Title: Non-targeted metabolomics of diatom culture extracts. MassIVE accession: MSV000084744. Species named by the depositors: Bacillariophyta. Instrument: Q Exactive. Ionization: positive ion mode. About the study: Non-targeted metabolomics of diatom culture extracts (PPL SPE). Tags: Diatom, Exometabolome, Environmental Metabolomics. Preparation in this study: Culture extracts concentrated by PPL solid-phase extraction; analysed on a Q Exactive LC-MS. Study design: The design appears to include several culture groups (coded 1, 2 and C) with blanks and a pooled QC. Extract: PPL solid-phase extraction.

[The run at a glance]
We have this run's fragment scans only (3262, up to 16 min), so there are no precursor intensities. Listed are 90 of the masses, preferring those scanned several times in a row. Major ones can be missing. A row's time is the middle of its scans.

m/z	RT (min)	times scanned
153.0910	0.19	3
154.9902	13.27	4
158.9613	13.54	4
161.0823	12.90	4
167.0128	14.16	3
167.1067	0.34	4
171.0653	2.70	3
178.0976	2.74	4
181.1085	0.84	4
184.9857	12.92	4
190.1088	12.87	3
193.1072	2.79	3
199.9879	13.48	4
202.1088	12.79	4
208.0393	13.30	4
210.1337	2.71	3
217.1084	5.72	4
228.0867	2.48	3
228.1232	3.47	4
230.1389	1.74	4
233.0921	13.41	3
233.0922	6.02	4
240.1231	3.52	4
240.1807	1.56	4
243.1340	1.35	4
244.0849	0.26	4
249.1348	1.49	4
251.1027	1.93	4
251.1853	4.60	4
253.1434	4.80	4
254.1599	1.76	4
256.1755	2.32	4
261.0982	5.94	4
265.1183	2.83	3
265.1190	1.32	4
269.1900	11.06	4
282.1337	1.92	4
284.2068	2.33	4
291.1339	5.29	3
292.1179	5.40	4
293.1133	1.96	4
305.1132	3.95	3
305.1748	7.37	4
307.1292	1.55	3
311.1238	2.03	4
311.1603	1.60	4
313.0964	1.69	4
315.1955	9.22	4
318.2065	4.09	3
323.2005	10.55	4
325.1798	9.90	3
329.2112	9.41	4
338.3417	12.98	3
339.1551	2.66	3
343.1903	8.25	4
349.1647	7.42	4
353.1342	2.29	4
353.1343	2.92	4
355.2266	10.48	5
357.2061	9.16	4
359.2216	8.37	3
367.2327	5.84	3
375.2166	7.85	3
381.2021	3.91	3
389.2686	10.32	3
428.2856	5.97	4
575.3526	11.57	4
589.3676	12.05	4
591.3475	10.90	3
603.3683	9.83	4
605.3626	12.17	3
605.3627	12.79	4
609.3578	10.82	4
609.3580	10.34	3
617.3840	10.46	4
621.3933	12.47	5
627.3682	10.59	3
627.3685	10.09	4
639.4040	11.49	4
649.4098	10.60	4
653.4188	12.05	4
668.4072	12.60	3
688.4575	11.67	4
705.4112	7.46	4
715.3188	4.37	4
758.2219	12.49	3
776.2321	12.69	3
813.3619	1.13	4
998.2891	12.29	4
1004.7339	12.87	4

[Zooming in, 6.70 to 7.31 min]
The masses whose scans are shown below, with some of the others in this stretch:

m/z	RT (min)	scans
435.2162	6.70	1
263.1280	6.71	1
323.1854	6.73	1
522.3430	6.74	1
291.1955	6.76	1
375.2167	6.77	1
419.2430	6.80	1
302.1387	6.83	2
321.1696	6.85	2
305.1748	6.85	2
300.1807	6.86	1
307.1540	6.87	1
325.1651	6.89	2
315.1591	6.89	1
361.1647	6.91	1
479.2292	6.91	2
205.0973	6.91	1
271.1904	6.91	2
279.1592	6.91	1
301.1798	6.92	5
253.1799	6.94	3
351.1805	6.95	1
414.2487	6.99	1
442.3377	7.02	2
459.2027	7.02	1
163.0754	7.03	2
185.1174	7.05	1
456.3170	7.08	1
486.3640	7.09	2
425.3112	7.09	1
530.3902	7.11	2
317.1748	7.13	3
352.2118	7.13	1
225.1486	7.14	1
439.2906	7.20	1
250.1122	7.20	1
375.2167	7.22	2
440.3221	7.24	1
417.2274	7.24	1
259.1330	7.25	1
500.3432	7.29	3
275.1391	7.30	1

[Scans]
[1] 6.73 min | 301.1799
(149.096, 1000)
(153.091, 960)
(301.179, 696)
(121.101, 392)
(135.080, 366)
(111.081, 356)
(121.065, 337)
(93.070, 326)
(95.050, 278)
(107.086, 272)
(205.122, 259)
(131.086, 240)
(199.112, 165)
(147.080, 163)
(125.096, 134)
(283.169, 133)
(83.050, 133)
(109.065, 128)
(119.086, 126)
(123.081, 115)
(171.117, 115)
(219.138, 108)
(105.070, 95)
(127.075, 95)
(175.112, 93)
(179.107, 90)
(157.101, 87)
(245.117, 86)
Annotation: Composition C19H25O3+; not identified further.
Annotated peaks: 83.050 C5H7O+ | 93.070 C7H9+ | 95.050 C6H7O+ | 105.070 C8H9+ | 107.086 C8H11+ | 109.065 C7H9O+ | 111.081 C7H11O+ | 119.086 C9H11+ | 121.065 C8H9O+ | 125.096 C8H13O+ | 127.075 C7H11O2+ | 131.086 C10H11+ | 147.080 C10H11O+ | 153.091 C9H13O2+ | 157.101 C12H13+ | 171.117 C13H15+ | 175.112 C12H15O+ | 179.107 C11H15O2+ | 199.112 C14H15O+ | 205.122 C13H17O2+ loss of C6H8O | 219.138 C14H19O2+ loss of C5H6O | 245.117 C15H17O3+ loss of C4H8 | 283.169 C19H23O2+ loss of H2O | 301.179 C19H25O3+ precursor

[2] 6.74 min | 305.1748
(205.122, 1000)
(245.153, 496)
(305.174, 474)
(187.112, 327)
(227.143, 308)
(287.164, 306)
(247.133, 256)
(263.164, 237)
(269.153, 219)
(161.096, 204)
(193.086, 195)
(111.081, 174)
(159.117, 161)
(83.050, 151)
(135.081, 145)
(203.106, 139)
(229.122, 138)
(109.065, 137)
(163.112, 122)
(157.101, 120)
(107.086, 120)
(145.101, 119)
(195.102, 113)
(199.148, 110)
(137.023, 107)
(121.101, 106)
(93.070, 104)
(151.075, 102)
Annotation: Composition C18H25O4+; not identified further.
Annotated peaks: 83.050 C5H7O+ | 93.070 C7H9+ | 107.086 C8H11+ | 109.065 C7H9O+ | 111.081 C7H11O+ | 137.023 C7H5O3+ | 151.075 C9H11O2+ | 157.101 C12H13+ | 159.117 C12H15+ | 161.096 C11H13O+ | 163.112 C11H15O+ | 187.112 C13H15O+ | 193.086 C11H13O3+ | 195.102 C11H15O3+ | 199.148 C15H19+ | 203.106 C13H15O2+ | 205.122 C13H17O2+ | 227.143 C16H19O+ loss of C2H6O3 | 229.122 C15H17O2+ loss of C3H8O2 | 245.153 C16H21O2+ loss of C2H4O2 | 247.133 C15H19O3+ loss of C3H6O | 263.164 C16H23O3+ loss of C2H2O | 269.153 C18H21O2+ loss of 2 H2O | 287.164 C18H23O3+ loss of H2O | 305.174 C18H25O4+ precursor

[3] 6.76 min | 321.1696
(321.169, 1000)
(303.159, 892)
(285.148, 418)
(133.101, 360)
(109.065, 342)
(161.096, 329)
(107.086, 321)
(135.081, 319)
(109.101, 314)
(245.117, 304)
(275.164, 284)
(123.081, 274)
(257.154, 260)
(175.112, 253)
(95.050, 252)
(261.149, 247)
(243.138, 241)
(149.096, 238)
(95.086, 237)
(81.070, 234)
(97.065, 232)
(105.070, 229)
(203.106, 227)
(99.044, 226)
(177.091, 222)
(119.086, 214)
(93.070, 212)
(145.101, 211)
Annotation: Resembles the [M+H-H2O]+ spectrum of artemisinin (CC1CCC2C(C)C(=O)OC3OC4(C)CCC1C32OO4, m/z 265.1434); the precursor differs by +C3H4O. That gives C18H25O5+. The link is tentative.
Annotated peaks: 81.070 C6H9+ | 93.070 C7H9+ | 95.050 C6H7O+ | 95.086 C7H11+ | 97.065 C6H9O+ | 99.044 C5H7O2+ | 105.070 C8H9+ | 107.086 C8H11+ | 109.065 C7H9O+ | 119.086 C9H11+ | 161.096 C11H13O+ | 175.112 C12H15O+ | 177.091 C11H13O2+ | 203.106 C13H15O2+ | 243.138 C16H19O2+ loss of C2H6O3 | 245.117 C15H17O3+ loss of C3H8O2 | 257.154 C17H21O2+ loss of CH2O2 + H2O | 261.149 C16H21O3+ loss of C2H4O2 | 275.164 C17H23O3+ loss of CH2O2 | 285.148 C18H21O3+ loss of 2 H2O | 303.159 C18H23O4+ loss of H2O | 321.169 C18H25O5+ precursor

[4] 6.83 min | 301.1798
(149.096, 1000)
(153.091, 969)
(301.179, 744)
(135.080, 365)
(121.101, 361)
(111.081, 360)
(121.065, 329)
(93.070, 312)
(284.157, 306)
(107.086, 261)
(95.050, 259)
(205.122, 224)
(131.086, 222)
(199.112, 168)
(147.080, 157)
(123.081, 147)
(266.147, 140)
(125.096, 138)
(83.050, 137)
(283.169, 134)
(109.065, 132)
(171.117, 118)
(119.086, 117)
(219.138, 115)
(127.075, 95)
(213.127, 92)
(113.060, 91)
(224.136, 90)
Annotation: Composition C19H25O3+; not identified further.
Annotated peaks: 83.050 C5H7O+ | 93.070 C7H9+ | 95.050 C6H7O+ | 107.086 C8H11+ | 109.065 C7H9O+ | 111.081 C7H11O+ | 113.060 C6H9O2+ | 119.086 C9H11+ | 121.065 C8H9O+ | 125.096 C8H13O+ | 127.075 C7H11O2+ | 131.086 C10H11+ | 147.080 C10H11O+ | 153.091 C9H13O2+ | 171.117 C13H15+ | 199.112 C14H15O+ | 205.122 C13H17O2+ loss of C6H8O | 213.127 C15H17O+ loss of C4H8O2 | 219.138 C14H19O2+ loss of C5H6O | 283.169 C19H23O2+ loss of H2O | 301.179 C19H25O3+ precursor

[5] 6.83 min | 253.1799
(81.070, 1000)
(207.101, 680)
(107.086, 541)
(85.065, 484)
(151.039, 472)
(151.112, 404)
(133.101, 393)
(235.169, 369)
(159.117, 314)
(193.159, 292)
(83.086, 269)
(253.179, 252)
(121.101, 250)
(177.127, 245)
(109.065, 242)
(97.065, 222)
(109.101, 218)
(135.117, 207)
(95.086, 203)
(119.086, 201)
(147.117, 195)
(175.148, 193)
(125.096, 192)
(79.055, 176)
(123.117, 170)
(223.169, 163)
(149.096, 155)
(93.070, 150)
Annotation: Composition C15H25O3+; not identified further.
Annotated peaks: 79.055 C6H7+ | 81.070 C6H9+ | 83.086 C6H11+ | 85.065 C5H9O+ | 93.070 C7H9+ | 95.086 C7H11+ | 97.065 C6H9O+ | 107.086 C8H11+ | 109.065 C7H9O+ | 109.101 C8H13+ | 119.086 C9H11+ | 123.117 C9H15+ | 125.096 C8H13O+ | 135.117 C10H15+ | 147.117 C11H15+ | 151.112 C10H15O+ | 159.117 C12H15+ | 175.148 C13H19+ loss of C2H6O3 | 177.127 C12H17O+ loss of C3H8O2 | 193.159 C13H21O+ loss of C2H4O2 | 223.169 C14H23O2+ loss of CH2O | 235.169 C15H23O2+ loss of H2O | 253.179 C15H25O3+ precursor

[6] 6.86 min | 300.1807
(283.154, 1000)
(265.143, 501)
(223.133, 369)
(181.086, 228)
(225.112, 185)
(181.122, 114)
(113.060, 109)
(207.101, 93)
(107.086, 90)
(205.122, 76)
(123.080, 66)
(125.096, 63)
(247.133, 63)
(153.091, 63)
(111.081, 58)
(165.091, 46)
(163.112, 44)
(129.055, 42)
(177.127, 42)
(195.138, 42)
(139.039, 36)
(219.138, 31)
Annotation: Composition C15H26NO5+; not identified further.
Annotated peaks: 107.086 C8H11+ | 111.081 C7H11O+ | 113.060 C6H9O2+ | 125.096 C8H13O+ | 129.055 C6H9O3+ | 153.091 C9H13O2+ | 163.112 C11H15O+ | 165.091 C10H13O2+ | 177.127 C12H17O+ | 181.086 C10H13O3+ | 181.122 C11H17O2+ | 195.138 C12H19O2+ | 205.122 C13H17O2+ | 207.101 C12H15O3+ | 223.133 C13H19O3+ loss of C2H7NO2 | 225.112 C12H17O4+ loss of C3H9NO | 247.133 C15H19O3+ loss of 2 H2O + NH3 | 265.143 C15H21O4+ loss of H2O + NH3 | 283.154 C15H23O5+ loss of NH3

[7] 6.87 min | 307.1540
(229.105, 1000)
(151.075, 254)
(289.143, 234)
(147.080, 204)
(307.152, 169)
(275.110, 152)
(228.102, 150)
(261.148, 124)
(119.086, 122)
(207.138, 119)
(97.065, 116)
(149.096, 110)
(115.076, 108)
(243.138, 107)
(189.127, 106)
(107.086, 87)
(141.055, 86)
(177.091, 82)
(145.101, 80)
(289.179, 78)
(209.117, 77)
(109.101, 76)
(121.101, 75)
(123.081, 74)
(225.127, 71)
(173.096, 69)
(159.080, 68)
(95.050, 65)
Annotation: C17H23O5+; most likely C17H22O5 as [M+H]+. No structure assigned.
Annotated peaks: 95.050 C6H7O+ | 97.065 C6H9O+ | 107.086 C8H11+ | 109.101 C8H13+ | 115.076 C6H11O2+ | 119.086 C9H11+ | 141.055 C7H9O3+ | 147.080 C10H11O+ | 151.075 C9H11O2+ | 159.080 C11H11O+ | 173.096 C12H13O+ | 177.091 C11H13O2+ | 189.127 C13H17O+ | 207.138 C13H19O2+ | 209.117 C12H17O3+ loss of C5H6O2 | 225.127 C16H17O+ | 243.138 C16H19O2+ loss of CH2O2 + H2O | 261.148 C16H21O3+ loss of CH2O2 | 289.143 C17H21O4+ loss of H2O | 307.152 C17H23O5+ precursor

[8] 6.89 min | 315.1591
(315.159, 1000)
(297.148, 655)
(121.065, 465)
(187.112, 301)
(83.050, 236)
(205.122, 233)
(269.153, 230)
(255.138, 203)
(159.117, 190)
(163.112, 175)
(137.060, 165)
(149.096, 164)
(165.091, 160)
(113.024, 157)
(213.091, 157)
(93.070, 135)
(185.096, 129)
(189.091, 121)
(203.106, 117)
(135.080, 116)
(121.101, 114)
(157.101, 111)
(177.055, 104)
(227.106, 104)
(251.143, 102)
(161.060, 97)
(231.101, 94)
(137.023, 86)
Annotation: Composition C19H23O4+; not identified further.
Annotated peaks: 83.050 C5H7O+ | 93.070 C7H9+ | 113.024 C5H5O3+ | 121.065 C8H9O+ | 137.023 C7H5O3+ | 137.060 C8H9O2+ | 157.101 C12H13+ | 159.117 C12H15+ | 161.060 C10H9O2+ | 163.112 C11H15O+ | 165.091 C10H13O2+ | 177.055 C10H9O3+ | 185.096 C13H13O+ | 187.112 C13H15O+ | 189.091 C12H13O2+ | 203.106 C13H15O2+ | 205.122 C13H17O2+ | 213.091 C14H13O2+ | 227.106 C15H15O2+ loss of C4H8O2 | 231.101 C14H15O3+ loss of C5H8O | 251.143 C18H19O+ loss of CH2O2 + H2O | 255.138 C17H19O2+ loss of C2H4O2 | 269.153 C18H21O2+ loss of CH2O2 | 297.148 C19H21O3+ loss of H2O | 315.159 C19H23O4+ precursor

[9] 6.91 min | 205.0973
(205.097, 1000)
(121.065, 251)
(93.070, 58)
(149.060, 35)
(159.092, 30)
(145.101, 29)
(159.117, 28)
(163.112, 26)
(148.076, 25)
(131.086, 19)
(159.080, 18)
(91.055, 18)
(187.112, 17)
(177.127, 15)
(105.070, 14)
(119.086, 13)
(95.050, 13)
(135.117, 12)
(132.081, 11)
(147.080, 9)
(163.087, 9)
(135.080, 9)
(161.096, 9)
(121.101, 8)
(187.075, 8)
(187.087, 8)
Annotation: Composition C11H13N2O2+; not identified further.
Annotated peaks: 91.055 C7H7+ | 93.070 C7H9+ | 95.050 C6H7O+ | 105.070 C8H9+ | 119.086 C9H11+ loss of C2H2N2O2 | 121.065 C8H9O+ loss of C3H4N2O | 131.086 C10H11+ loss of CH2N2O2 | 132.081 C9H10N+ loss of C2H3NO2 | 148.076 C9H10NO+ loss of C2H3NO | 149.060 C9H9O2+ loss of C2H4N2 | 159.092 C10H11N2+ loss of CH2O2 | 205.097 C11H13N2O2+ precursor

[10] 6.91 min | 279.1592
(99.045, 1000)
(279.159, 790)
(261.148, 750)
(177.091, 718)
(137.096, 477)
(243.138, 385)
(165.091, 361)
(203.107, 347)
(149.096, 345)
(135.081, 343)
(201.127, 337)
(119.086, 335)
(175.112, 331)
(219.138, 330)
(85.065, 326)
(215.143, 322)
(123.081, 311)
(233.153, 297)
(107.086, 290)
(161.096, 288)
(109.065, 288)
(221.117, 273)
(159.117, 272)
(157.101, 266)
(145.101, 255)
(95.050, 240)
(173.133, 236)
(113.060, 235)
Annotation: Level 3: related to the [M+H-H2O]+ ion of artemisinin, CC1CCC2C(C)C(=O)OC3OC4(C)CCC1C32OO4, with +CH2 (+14.0157 Da). Ion formula C16H23O4+. The scaffold is a hypothesis.
Annotated peaks: 85.065 C5H9O+ | 95.050 C6H7O+ | 107.086 C8H11+ | 109.065 C7H9O+ | 119.086 C9H11+ | 137.096 C9H13O+ | 157.101 C12H13+ | 159.117 C12H15+ | 161.096 C11H13O+ | 165.091 C10H13O2+ | 173.133 C13H17+ | 175.112 C12H15O+ | 177.091 C11H13O2+ | 201.127 C14H17O+ loss of C2H6O3 | 203.107 C13H15O2+ loss of C3H8O2 | 215.143 C15H19O+ loss of CH2O2 + H2O | 219.138 C14H19O2+ loss of C2H4O2 | 221.117 C13H17O3+ loss of C3H6O | 233.153 C15H21O2+ loss of CH2O2 | 243.138 C16H19O2+ loss of 2 H2O | 261.148 C16H21O3+ loss of H2O | 279.159 C16H23O4+ precursor

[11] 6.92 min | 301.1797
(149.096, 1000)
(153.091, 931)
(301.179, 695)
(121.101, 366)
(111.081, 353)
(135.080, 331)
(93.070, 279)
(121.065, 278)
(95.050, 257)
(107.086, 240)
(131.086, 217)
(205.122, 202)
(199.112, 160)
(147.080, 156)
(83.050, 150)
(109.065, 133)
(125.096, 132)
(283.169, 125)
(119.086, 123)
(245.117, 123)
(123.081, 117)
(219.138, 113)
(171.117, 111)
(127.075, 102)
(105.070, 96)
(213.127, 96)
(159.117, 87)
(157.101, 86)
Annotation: Composition C19H25O3+; not identified further.
Annotated peaks: 83.050 C5H7O+ | 93.070 C7H9+ | 95.050 C6H7O+ | 105.070 C8H9+ | 107.086 C8H11+ | 109.065 C7H9O+ | 111.081 C7H11O+ | 119.086 C9H11+ | 121.065 C8H9O+ | 125.096 C8H13O+ | 127.075 C7H11O2+ | 131.086 C10H11+ | 147.080 C10H11O+ | 153.091 C9H13O2+ | 157.101 C12H13+ | 159.117 C12H15+ | 171.117 C13H15+ | 199.112 C14H15O+ | 205.122 C13H17O2+ loss of C6H8O | 213.127 C15H17O+ loss of C4H8O2 | 219.138 C14H19O2+ loss of C5H6O | 245.117 C15H17O3+ loss of C4H8 | 283.169 C19H23O2+ loss of H2O | 301.179 C19H25O3+ precursor

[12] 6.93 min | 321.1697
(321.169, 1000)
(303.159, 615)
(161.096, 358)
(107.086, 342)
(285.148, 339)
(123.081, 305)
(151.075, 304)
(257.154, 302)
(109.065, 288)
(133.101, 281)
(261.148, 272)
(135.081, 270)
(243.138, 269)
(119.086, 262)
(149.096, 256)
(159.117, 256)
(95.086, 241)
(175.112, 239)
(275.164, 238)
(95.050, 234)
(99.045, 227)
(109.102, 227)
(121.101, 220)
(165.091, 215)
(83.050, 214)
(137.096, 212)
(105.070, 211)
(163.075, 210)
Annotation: Composition C18H25O5+; not identified further.
Annotated peaks: 83.050 C5H7O+ | 95.050 C6H7O+ | 95.086 C7H11+ | 99.045 C5H7O2+ | 105.070 C8H9+ | 107.086 C8H11+ | 109.065 C7H9O+ | 109.102 C8H13+ | 119.086 C9H11+ | 137.096 C9H13O+ | 151.075 C9H11O2+ | 159.117 C12H15+ | 161.096 C11H13O+ | 163.075 C10H11O2+ | 165.091 C10H13O2+ | 175.112 C12H15O+ | 243.138 C16H19O2+ loss of C2H6O3 | 257.154 C17H21O2+ loss of CH2O2 + H2O | 261.148 C16H21O3+ loss of C2H4O2 | 275.164 C17H23O3+ loss of CH2O2 | 285.148 C18H21O3+ loss of 2 H2O | 303.159 C18H23O4+ loss of H2O | 321.169 C18H25O5+ precursor

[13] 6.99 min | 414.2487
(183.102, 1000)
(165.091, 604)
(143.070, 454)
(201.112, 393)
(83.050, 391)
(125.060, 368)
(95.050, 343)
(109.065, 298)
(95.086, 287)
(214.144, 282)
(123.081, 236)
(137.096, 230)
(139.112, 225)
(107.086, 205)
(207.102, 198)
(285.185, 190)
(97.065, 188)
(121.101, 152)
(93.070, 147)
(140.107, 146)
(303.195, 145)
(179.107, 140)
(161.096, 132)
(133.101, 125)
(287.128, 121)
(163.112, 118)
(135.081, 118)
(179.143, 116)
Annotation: C21H36NO7+; most likely C21H35NO7 as [M+H]+. No structure assigned.
Annotated peaks: 83.050 C5H7O+ | 93.070 C7H9+ | 95.050 C6H7O+ | 95.086 C7H11+ | 97.065 C6H9O+ | 107.086 C8H11+ | 109.065 C7H9O+ | 125.060 C7H9O2+ | 137.096 C9H13O+ | 139.112 C9H15O+ | 140.107 C8H14NO+ | 143.070 C7H11O3+ | 161.096 C11H13O+ | 163.112 C11H15O+ | 165.091 C10H13O2+ | 179.107 C11H15O2+ | 179.143 C12H19O+ | 183.102 C10H15O3+ | 201.112 C10H17O4+ | 207.102 C12H15O3+ | 214.144 C11H20NO3+ | 285.185 C19H25O2+ | 303.195 C19H27O3+

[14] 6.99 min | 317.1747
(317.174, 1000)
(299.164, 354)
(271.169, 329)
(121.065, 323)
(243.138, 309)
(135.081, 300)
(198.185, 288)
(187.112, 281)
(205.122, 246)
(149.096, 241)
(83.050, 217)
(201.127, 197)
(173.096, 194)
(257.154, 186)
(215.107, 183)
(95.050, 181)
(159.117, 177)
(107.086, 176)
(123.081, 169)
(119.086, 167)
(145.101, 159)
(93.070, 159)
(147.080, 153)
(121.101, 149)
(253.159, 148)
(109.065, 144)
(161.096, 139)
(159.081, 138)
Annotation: Composition C19H25O4+; not identified further.
Annotated peaks: 83.050 C5H7O+ | 93.070 C7H9+ | 95.050 C6H7O+ | 107.086 C8H11+ | 109.065 C7H9O+ | 119.086 C9H11+ | 121.065 C8H9O+ | 147.080 C10H11O+ | 159.081 C11H11O+ | 159.117 C12H15+ | 161.096 C11H13O+ | 173.096 C12H13O+ | 187.112 C13H15O+ | 201.127 C14H17O+ | 205.122 C13H17O2+ | 215.107 C14H15O2+ | 243.138 C16H19O2+ loss of C3H6O2 | 253.159 C18H21O+ loss of CH2O2 + H2O | 257.154 C17H21O2+ loss of C2H4O2 | 271.169 C18H23O2+ loss of CH2O2 | 299.164 C19H23O3+ loss of H2O | 317.174 C19H25O4+ precursor

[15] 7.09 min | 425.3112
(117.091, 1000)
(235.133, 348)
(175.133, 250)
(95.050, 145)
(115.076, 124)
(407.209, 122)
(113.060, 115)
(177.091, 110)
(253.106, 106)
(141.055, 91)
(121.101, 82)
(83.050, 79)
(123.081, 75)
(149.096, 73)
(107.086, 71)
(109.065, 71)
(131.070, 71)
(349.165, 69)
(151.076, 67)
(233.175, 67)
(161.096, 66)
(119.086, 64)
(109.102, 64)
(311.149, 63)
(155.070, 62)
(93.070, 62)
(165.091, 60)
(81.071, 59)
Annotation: [M+H]+ of C21H44O8; probably PPG (7), CC(O)COC(C)COC(C)COC(C)COC(C)COC(C)COC(C)CO or a near isomer. Likely class: Organooxygen compounds.
Annotated peaks: 81.071 C6H9+ | 83.050 C5H7O+ | 93.070 C7H9+ | 95.050 C6H7O+ | 107.086 C8H11+ | 109.065 C7H9O+ | 109.102 C8H13+ | 113.060 C6H9O2+ | 115.076 C6H11O2+ | 117.091 C6H13O2+ | 119.086 C9H11+ | 131.070 C6H11O3+ | 141.055 C7H9O3+ | 151.076 C9H11O2+ | 155.070 C8H11O3+ | 161.096 C11H13O+ | 165.091 C10H13O2+ | 175.133 C9H19O3+ | 177.091 C11H13O2+ | 233.175 C12H25O4+
Possible structures for C21H44O8 [M+H]+ (probability): PPG (7), CC(O)COC(C)COC(C)COC(C)COC(C)COC(C)COC(C)CO (28%) | CC(O)COCC(C)OCC(C)OCC(C)OCC(C)OCC(C)OCC(C)O (5%) | OCCCOCCCOCCCOCCCOCCCOCCCOCCCO (4%) | other (63%)

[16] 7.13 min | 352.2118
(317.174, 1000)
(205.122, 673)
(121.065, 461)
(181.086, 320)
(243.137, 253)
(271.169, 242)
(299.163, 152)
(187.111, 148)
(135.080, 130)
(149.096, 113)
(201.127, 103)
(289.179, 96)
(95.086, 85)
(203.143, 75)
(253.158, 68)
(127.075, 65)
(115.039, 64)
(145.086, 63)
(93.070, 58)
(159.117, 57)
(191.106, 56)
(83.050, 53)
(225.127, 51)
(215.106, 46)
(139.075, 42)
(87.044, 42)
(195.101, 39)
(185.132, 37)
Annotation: C19H30NO5+; most likely C19H26O5 as [M+NH4]+. No structure assigned.
Annotated peaks: 83.050 C5H7O+ | 87.044 C4H7O2+ | 93.070 C7H9+ | 95.086 C7H11+ | 115.039 C5H7O3+ | 121.065 C8H9O+ | 127.075 C7H11O2+ | 139.075 C8H11O2+ | 159.117 C12H15+ | 181.086 C10H13O3+ | 187.111 C13H15O+ | 191.106 C12H15O2+ | 201.127 C14H17O+ | 203.143 C14H19O+ | 205.122 C13H17O2+ | 225.127 C16H17O+ | 243.137 C16H19O2+ | 253.158 C18H21O+ | 271.169 C18H23O2+

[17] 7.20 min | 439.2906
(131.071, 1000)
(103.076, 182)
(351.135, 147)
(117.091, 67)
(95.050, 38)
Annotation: C21H43O9+; most likely C21H42O9 as [M+H]+. No structure assigned.
Annotated peaks: 103.076 C5H11O2+ | 117.091 C6H13O2+ | 131.071 C6H11O3+
Possible structures for C21H42O9 [M+H]+ (probability): CC(O)COC(C)COC(C)COC(C)COC(C)COC(C)COC(C)C(=O)O (in silico) (15%) | CC(O)COC(C)COC(C)COC(C)COC(C)COC(C)COCCC(=O)O (9%) | other (76%)

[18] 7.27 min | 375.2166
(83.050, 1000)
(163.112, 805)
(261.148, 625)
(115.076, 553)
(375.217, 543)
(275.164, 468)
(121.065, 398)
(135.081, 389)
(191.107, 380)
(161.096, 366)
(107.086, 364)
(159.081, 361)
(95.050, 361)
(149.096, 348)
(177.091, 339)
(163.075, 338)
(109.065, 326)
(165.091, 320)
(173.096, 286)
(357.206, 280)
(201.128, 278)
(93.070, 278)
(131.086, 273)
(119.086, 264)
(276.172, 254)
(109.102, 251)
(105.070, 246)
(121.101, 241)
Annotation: Composition C22H31O5+; not identified further.
Annotated peaks: 83.050 C5H7O+ | 93.070 C7H9+ | 95.050 C6H7O+ | 105.070 C8H9+ | 107.086 C8H11+ | 109.065 C7H9O+ | 109.102 C8H13+ | 115.076 C6H11O2+ | 119.086 C9H11+ | 121.065 C8H9O+ | 131.086 C10H11+ | 159.081 C11H11O+ | 161.096 C11H13O+ | 163.075 C10H11O2+ | 163.112 C11H15O+ | 165.091 C10H13O2+ | 173.096 C12H13O+ | 177.091 C11H13O2+ | 191.107 C12H15O2+ | 201.128 C14H17O+ | 261.148 C16H21O3+ | 275.164 C17H23O3+ | 276.172 C17H24O3+• | 357.206 C22H29O4+ loss of H2O | 375.217 C22H31O5+ precursor

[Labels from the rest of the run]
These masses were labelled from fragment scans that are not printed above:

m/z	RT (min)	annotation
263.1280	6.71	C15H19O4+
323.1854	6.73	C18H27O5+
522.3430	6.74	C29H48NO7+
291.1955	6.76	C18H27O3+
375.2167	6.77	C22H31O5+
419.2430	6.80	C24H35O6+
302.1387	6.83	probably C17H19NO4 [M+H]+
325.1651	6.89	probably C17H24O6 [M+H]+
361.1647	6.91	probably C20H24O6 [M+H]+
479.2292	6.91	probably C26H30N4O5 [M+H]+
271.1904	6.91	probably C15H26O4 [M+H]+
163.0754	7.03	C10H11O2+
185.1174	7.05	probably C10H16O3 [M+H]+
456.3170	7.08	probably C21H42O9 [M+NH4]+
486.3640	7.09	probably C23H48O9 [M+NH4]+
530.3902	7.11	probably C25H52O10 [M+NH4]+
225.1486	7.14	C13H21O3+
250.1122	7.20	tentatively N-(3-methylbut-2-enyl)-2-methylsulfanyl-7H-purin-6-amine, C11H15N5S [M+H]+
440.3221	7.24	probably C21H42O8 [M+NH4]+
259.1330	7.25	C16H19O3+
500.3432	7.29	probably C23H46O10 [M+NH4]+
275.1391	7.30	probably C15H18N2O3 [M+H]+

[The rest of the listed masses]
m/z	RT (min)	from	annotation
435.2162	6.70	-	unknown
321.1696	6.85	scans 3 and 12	C18H25O5+
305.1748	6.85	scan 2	C18H25O4+
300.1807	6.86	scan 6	C15H26NO5+
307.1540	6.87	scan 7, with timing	probably [M+H-H2O]+ of the molecule that gives 325.1651 (C17H24O6)
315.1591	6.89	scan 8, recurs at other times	C19H23O4+ (perhaps background, or a peak's tail)
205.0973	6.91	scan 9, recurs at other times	C11H13N2O2+ (perhaps background, or a peak's tail)
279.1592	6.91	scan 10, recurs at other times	C16H23O4+ (perhaps background, or a peak's tail)
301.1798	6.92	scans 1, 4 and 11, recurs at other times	C19H25O3+ (perhaps background, or a peak's tail)
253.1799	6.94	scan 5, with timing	probably [M+H-H2O]+ of the molecule that gives 271.1904 (C15H26O4)
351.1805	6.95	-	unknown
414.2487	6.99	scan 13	probably C21H35NO7 [M+H]+
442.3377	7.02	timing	probably [M+NH4]+ of the molecule that gives 425.3112 (likely PPG (7) or an isomer), usually a lab contaminant
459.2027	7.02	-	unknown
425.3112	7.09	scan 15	likely PPG (7) or an isomer, C21H44O8 [M+H]+, usually a lab contaminant
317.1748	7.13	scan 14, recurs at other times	C19H25O4+ (perhaps background, or a peak's tail)
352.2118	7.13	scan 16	probably C19H26O5 [M+NH4]+
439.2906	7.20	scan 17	probably C21H42O9 [M+H]+
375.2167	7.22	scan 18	C22H31O5+
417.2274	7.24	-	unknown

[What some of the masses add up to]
- At 6.89 min, 2 masses probably come from one molecule, C17H24O6: 325.1651 [M+H]+ and 307.1540 [M+H-H2O]+.
- At 6.91 min, 2 masses probably come from one molecule, C15H26O4: 271.1904 [M+H]+ and 253.1799 [M+H-H2O]+.
- At 7.09 min, 2 masses probably come from one molecule, likely PPG (7) or an isomer (C21H44O8), usually a lab contaminant: 425.3112 [M+H]+ and 442.3377 [M+NH4]+.